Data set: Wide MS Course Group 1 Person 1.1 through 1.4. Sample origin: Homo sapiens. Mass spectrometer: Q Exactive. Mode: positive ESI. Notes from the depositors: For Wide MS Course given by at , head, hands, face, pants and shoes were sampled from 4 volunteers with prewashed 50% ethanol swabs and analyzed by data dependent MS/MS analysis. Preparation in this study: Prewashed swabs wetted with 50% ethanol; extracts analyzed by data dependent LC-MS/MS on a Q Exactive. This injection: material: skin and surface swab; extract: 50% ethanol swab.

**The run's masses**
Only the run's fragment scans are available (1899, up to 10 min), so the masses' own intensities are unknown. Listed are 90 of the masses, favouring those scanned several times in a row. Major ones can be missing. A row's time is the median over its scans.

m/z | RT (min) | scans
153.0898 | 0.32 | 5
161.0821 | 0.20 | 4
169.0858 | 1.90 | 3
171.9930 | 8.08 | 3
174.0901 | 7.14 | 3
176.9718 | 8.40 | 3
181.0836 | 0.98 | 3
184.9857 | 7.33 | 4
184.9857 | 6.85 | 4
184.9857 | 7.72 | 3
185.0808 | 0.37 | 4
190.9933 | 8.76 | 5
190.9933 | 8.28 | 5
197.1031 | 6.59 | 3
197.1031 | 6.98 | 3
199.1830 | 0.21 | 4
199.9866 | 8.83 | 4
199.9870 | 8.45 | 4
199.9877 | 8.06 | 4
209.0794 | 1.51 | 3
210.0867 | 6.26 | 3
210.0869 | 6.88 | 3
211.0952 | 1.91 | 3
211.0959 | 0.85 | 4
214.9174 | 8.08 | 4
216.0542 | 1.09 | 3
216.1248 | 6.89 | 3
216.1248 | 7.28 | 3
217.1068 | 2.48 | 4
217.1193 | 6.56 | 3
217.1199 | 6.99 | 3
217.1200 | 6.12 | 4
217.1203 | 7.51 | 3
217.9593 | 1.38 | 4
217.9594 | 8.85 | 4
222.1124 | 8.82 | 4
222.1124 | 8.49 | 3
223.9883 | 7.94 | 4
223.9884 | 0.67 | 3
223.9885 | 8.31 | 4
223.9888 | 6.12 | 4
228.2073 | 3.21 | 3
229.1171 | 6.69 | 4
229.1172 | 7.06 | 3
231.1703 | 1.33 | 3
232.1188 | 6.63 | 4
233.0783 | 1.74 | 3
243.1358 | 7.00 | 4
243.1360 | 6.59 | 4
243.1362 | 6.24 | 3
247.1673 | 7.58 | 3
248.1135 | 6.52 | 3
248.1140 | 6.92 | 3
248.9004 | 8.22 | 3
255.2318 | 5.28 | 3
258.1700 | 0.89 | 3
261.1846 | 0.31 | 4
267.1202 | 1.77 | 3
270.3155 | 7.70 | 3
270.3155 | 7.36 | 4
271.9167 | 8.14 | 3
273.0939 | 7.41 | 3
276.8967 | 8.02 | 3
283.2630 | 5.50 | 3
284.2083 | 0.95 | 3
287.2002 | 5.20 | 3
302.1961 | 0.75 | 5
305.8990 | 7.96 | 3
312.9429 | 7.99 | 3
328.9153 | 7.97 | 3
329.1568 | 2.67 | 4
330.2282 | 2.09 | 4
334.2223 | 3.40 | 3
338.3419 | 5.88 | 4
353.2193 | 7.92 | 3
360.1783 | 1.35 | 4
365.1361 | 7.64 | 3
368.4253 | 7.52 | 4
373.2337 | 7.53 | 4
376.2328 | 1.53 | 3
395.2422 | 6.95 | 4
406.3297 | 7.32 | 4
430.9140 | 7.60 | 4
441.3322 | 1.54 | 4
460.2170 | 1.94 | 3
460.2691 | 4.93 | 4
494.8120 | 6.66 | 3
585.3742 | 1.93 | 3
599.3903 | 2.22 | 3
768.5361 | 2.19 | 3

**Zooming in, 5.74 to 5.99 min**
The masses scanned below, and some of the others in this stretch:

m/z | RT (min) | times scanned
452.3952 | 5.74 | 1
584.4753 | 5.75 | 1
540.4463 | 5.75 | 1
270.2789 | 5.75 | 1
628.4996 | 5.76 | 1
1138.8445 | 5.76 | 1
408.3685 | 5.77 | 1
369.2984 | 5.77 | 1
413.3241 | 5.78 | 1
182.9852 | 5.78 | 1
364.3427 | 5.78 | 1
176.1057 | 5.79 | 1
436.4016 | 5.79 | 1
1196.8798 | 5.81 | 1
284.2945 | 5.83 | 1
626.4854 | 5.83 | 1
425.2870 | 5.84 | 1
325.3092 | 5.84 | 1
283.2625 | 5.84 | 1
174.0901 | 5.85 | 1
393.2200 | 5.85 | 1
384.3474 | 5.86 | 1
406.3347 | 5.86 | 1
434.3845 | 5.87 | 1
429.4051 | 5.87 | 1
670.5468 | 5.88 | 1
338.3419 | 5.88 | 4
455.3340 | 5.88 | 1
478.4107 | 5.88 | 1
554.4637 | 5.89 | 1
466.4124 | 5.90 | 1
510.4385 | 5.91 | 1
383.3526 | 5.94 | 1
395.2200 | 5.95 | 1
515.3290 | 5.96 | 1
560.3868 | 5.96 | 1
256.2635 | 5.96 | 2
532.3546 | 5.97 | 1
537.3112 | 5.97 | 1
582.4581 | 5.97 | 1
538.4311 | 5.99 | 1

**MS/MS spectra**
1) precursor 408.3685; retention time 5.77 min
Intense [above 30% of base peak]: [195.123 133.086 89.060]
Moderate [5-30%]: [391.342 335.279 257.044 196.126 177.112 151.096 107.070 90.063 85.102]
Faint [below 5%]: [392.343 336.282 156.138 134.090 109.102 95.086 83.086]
[M+NH4]+ of C22H46O5; a weak lead is 2-[2-[2-(2-tetradecoxyethoxy)ethoxy]ethoxy]ethanol, CCCCCCCCCCCCCCOCCOCCOCCOCCO or something close to it. Confidence 0.62. Class: Organooxygen compounds.
Fragment ions: 391.342 = C22H47O5+ (NH3 lost); 335.279 = C18H39O5+ (C4H11N lost); 195.123 = C8H19O5+; 151.096 = C6H15O4+; 107.070 = C4H11O3+; 85.102 = C6H13+

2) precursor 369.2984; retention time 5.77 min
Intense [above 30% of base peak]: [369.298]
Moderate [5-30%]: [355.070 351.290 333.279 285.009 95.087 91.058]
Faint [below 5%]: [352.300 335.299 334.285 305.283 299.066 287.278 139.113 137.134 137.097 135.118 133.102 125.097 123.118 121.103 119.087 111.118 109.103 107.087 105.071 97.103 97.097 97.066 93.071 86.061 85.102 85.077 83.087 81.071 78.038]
Ion formula C20H42NaO4+; adduct and structure open. This ion alone may not settle the call.

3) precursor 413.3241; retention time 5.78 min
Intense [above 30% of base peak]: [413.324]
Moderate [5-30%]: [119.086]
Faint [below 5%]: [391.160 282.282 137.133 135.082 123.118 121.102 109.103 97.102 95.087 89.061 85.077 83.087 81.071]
Comes out with scan 1, and the two masses fit one molecule, C22H46O5, as [M+NH4]+ there and [M+Na]+ here. [M+Na]+ of C22H46O5; a weak lead is 2-[2-[2-(2-tetradecoxyethoxy)ethoxy]ethoxy]ethanol, CCCCCCCCCCCCCCOCCOCCOCCOCCO or something close to it. Confidence 0.63. Class: Organooxygen compounds. This ion alone may not settle the call.
Fragment ions: 413.324 = C22H46NaO5+ precursor; 137.133 = C10H17+; 123.118 = C9H15+; 121.102 = C9H13+; 119.086 = C9H11+; 97.102 = C7H13+; 83.087 = C6H11+

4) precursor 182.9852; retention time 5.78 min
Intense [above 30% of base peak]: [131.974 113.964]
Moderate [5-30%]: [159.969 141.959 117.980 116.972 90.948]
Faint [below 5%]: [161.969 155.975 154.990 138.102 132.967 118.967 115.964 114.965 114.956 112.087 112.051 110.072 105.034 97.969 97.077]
Reads as inorganic or metal-containing ion. Confidence 0.80.

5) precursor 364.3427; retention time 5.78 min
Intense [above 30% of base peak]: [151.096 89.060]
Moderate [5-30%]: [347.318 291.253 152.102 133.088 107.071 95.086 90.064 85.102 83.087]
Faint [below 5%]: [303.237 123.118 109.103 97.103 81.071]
[M+NH4]+ of C20H42O4; a weak lead is 2-[2-(2-tetradecoxyethoxy)ethoxy]ethanol, CCCCCCCCCCCCCCOCCOCCOCCO or something close to it. Confidence 0.60. Class: Organooxygen compounds.
Fragment ions: 347.318 = C20H43O4+ (NH3 lost); 291.253 = C16H35O4+ (C4H11N lost); 151.096 = C6H15O4+; 107.071 = C4H11O3+; 95.086 = C7H11+; 85.102 = C6H13+

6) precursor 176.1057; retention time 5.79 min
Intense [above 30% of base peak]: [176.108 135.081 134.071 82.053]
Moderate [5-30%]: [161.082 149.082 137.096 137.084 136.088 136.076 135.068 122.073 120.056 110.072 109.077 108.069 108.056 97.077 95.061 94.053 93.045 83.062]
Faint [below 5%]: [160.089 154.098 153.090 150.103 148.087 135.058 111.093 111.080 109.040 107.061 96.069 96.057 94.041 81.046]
Fragments with one fitting formula: 135.081 C9H11O+, 134.071 C7H8N3+, 120.056 C6H6N3+, 110.072 C5H8N3+, 109.077 C6H9N2+.

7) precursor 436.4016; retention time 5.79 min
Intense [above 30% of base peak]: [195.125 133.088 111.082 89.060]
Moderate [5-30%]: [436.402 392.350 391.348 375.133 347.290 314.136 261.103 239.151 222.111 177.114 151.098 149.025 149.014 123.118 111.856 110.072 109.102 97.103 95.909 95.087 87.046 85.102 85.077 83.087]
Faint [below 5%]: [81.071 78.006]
Tentative composition C24H54NO5+. This scan alone may not settle the call.

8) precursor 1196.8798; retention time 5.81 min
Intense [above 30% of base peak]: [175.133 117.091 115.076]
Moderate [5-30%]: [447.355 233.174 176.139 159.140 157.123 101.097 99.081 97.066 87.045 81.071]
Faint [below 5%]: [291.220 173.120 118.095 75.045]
Tentatively CC(O)COC(C)COC(C)COC(C)COC(C)COC(C)COC(C)COC(C)COC(C)COC(C)COC(C)COC(C)COC(C)COC(C)COC(C)COC(C)COC(C)COC(C)COC(C)COC(C)CO (C60H122O21, [M+NH4]+). Confidence 0.66.
Structure candidates for C60H122O21 [M+NH4]+, most likely first: CC(O)COC(C)COC(C)COC(C)COC(C)COC(C)COC(C)COC(C)COC(C)COC(C)COC(C)COC(C)COC(C)COC(C)COC(C)COC(C)COC(C)COC(C)COC(C)COC(C)CO, p=0.66; other, p=0.34
Fragment ions: 233.174 = C12H25O4+; 175.133 = C9H19O3+; 157.123 = C9H17O2+; 117.091 = C6H13O2+; 115.076 = C6H11O2+; 101.097 = C6H13O+; 99.081 = C6H11O+; 87.045 = C4H7O2+

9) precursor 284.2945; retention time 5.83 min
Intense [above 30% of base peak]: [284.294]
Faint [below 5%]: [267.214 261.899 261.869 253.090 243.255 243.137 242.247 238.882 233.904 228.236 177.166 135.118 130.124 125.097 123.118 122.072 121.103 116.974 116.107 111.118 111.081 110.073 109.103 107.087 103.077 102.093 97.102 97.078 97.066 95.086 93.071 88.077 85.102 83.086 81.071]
Likely formula C18H37NO ([M+H]+, ion C18H38NO+).

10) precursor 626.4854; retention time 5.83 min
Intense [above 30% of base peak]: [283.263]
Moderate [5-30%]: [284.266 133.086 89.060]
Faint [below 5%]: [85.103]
[M+NH4]+ of C32H64O10; probably CCCCCCCCCCCCCCCC(=O)OCCOCCOCCOCCOCCOCCOCCOCCO or a near isomer. Confidence 0.79. Class: Fatty Acyls.
Fragment ions: 283.263 = C18H35O2+; 133.086 = C6H13O3+; 89.060 = C4H9O2+

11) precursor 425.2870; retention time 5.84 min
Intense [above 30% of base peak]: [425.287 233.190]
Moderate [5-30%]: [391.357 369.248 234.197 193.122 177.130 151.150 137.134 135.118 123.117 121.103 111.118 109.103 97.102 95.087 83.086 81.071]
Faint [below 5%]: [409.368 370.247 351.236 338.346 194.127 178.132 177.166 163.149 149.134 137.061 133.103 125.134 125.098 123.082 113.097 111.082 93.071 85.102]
Tentative composition C22H42NaO6+. This ion alone may not settle the call. Confidence 0.51.
Fragment ions: 425.287 = C22H42NaO6+ precursor; 233.190 = C16H25O+; 193.122 = C12H17O2+; 123.117 = C9H15+; 111.118 = C8H15+; 97.102 = C7H13+; 83.086 = C6H11+

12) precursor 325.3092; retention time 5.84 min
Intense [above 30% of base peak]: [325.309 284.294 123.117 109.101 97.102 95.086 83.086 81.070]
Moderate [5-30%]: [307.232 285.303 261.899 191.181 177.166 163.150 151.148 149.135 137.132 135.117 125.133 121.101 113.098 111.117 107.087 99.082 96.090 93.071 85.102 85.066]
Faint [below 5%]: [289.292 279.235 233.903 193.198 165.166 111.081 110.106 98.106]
Likely formula C21H40O2 ([M+H]+, ion C21H41O2+). Confidence 0.75.
Fragment ions: 325.309 = C21H41O2+ precursor; 151.148 = C11H19+; 137.132 = C10H17+; 135.117 = C10H15+; 125.133 = C9H17+; 123.117 = C9H15+; 121.101 = C9H13+; 111.117 = C8H15+; 111.081 = C7H11O+; 109.101 = C8H13+; 97.102 = C7H13+; 95.086 = C7H11+; 93.071 = C7H9+; 85.102 = C6H13+; 83.086 = C6H11+; 81.070 = C6H9+

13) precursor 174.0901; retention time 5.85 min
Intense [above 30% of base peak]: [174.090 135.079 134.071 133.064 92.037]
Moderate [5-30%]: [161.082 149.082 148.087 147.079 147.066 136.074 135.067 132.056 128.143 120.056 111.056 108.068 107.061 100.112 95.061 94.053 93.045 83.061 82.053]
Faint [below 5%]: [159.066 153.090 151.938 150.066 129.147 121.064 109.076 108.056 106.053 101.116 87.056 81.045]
Fragments with one fitting formula: 135.067 C6H7N4+, 134.071 C7H8N3+, 132.056 C7H6N3+, 120.056 C6H6N3+, 107.061 C6H7N2+.

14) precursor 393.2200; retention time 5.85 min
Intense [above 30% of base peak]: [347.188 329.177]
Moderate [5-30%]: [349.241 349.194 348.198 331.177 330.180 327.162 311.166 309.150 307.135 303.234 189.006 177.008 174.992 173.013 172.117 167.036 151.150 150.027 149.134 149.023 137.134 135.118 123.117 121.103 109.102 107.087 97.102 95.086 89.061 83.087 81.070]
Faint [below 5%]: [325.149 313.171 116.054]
Probably not a sample metabolite as such: calcium adduct ion, CaC15H37N4O3S+. Confidence 0.57.

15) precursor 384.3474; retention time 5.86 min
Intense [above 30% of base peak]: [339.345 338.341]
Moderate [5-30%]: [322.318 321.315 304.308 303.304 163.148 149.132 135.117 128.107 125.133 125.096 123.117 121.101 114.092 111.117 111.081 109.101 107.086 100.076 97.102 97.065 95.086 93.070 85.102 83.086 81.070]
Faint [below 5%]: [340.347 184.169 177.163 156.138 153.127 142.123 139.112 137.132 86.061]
Likely formula C23H45NO3 ([M+H]+, ion C23H46NO3+).

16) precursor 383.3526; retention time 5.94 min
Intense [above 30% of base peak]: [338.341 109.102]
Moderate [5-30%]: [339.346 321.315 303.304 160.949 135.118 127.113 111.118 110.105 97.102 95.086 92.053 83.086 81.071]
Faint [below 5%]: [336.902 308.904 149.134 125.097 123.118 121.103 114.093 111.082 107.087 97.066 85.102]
Likely formula C24H46O3 ([M+H]+, ion C24H47O3+). Confidence 0.74.
Fragment ions: 321.315 = C22H41O+ (C2H6O2 lost); 109.102 = C8H13+; 97.102 = C7H13+; 97.066 = C6H9O+; 95.086 = C7H11+; 83.086 = C6H11+; 81.071 = C6H9+

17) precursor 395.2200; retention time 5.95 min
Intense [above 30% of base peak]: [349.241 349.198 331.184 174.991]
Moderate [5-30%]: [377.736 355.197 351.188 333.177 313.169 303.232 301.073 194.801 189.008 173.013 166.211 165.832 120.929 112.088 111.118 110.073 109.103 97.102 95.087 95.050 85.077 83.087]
Fragments with one fitting formula: 111.118 C8H15+, 85.077 C4H9N2+.

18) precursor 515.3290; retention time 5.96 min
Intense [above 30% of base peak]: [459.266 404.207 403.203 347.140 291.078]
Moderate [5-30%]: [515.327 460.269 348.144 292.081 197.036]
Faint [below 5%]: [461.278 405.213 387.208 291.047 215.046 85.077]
Likely formula C31H47O4P ([M+H]+, ion C31H48O4P+). Confidence 0.89.
Structure candidates for C31H47O4P [M+H]+, most likely first: CC(=O)CP(=O)(Oc1ccc(C(C)(C)C)cc1C(C)(C)C)Oc1ccc(C(C)(C)C)cc1C(C)(C)C (in silico), p=0.06; CC(C)(C)c1cc2c(c(C(C)(C)C)c1)OP(=O)(O)Oc1c(cc(C(C)(C)C)cc1C(C)(C)C)CCC2, p=0.06; other, p=0.88
Fragment ions: 515.327 = C31H48O4P+ precursor; 459.266 = C27H40O4P+ (C4H8 lost); 403.203 = C23H32O4P+; 347.140 = C19H24O4P+; 291.078 = C15H16O4P+; 197.036 = C9H10O3P+

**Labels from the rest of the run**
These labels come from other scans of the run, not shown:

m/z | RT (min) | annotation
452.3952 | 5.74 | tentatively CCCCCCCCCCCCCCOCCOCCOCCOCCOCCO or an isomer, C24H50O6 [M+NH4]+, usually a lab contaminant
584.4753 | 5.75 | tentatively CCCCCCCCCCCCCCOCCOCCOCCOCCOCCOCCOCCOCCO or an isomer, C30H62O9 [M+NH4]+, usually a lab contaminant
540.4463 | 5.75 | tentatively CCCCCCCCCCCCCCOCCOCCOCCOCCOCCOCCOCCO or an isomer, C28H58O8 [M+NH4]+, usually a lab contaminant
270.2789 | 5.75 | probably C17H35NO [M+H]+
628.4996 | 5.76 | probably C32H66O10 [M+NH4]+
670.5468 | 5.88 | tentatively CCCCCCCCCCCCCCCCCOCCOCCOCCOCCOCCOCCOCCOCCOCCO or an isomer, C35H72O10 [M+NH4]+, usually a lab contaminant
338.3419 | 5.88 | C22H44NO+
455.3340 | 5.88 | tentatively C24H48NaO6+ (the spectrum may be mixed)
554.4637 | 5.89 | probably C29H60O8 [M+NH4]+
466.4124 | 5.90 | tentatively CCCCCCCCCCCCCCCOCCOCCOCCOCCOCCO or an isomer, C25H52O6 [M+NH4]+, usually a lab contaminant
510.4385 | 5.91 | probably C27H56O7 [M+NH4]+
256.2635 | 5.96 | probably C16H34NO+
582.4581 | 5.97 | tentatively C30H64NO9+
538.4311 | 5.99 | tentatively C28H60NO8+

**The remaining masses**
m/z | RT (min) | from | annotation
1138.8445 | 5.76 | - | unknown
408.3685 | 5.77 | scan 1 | tentatively 2-[2-[2-(2-tetradecoxyethoxy)ethoxy]ethoxy]ethanol or an isomer, C22H46O5 [M+NH4]+, usually a lab contaminant
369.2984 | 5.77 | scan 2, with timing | probably [M+Na]+ of the molecule that gives 364.3427 (tentatively 2-[2-(2-tetradecoxyethoxy)ethoxy]ethanol or an isomer), usually a lab contaminant
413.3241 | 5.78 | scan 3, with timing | probably [M+Na]+ of the molecule that gives 408.3685 (C22H46O5), usually a lab contaminant
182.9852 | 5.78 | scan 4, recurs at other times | probably an inorganic or metal-containing ion (perhaps background, or a peak's tail)
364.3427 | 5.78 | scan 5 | tentatively 2-[2-(2-tetradecoxyethoxy)ethoxy]ethanol or an isomer, C20H42O4 [M+NH4]+, usually a lab contaminant
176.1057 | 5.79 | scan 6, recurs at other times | unknown (perhaps background, or a peak's tail)
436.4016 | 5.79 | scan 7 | tentatively C24H54NO5+
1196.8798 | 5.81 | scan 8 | tentatively CC(O)COC(C)COC(C)COC(C)COC(C)COC(C)COC(C)COC(C)COC(C)COC(C)COC(C)COC(C)COC(C)COC(C)COC(C)COC(C)COC(C)COC(C)COC(C)COC(C)CO, C60H122O21 [M+NH4]+, usually a lab contaminant
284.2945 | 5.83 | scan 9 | probably C18H37NO [M+H]+
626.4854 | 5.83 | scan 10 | likely CCCCCCCCCCCCCCCC(=O)OCCOCCOCCOCCOCCOCCOCCOCCO or an isomer, C32H64O10 [M+NH4]+, usually a lab contaminant
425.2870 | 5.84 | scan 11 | tentatively C22H42NaO6+
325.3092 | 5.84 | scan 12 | probably C21H40O2 [M+H]+
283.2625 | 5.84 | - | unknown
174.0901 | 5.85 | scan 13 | unknown
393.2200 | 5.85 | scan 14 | probably a calcium adduct ion
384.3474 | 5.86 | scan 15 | probably C23H45NO3 [M+H]+
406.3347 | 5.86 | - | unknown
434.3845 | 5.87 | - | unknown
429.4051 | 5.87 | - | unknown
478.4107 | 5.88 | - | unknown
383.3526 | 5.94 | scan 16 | probably C24H46O3 [M+H]+
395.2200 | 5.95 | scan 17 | unknown
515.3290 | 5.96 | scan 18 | probably C31H47O4P [M+H]+
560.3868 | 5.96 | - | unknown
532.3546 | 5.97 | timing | probably [M+NH4]+ of the molecule that gives 515.3290 (C31H47O4P)
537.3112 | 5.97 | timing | probably [M+Na]+ of the molecule that gives 515.3290 (C31H47O4P)

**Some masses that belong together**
- At 5.77 min, 2 masses probably come from one molecule, tentatively 2-[2-[2-(2-tetradecoxyethoxy)ethoxy]ethoxy]ethanol or an isomer (C22H46O5), usually a lab contaminant: 408.3685 [M+NH4]+ and 413.3241 [M+Na]+.
- At 5.78 min, 2 masses probably come from one molecule, tentatively 2-[2-(2-tetradecoxyethoxy)ethoxy]ethanol or an isomer (C20H42O4), usually a lab contaminant: 364.3427 [M+NH4]+ and 369.2984 [M+Na]+.
- At 5.96 min, 3 masses probably come from one molecule, C31H47O4P: 515.3290 [M+H]+, 537.3112 [M+Na]+ and 532.3546 [M+NH4]+.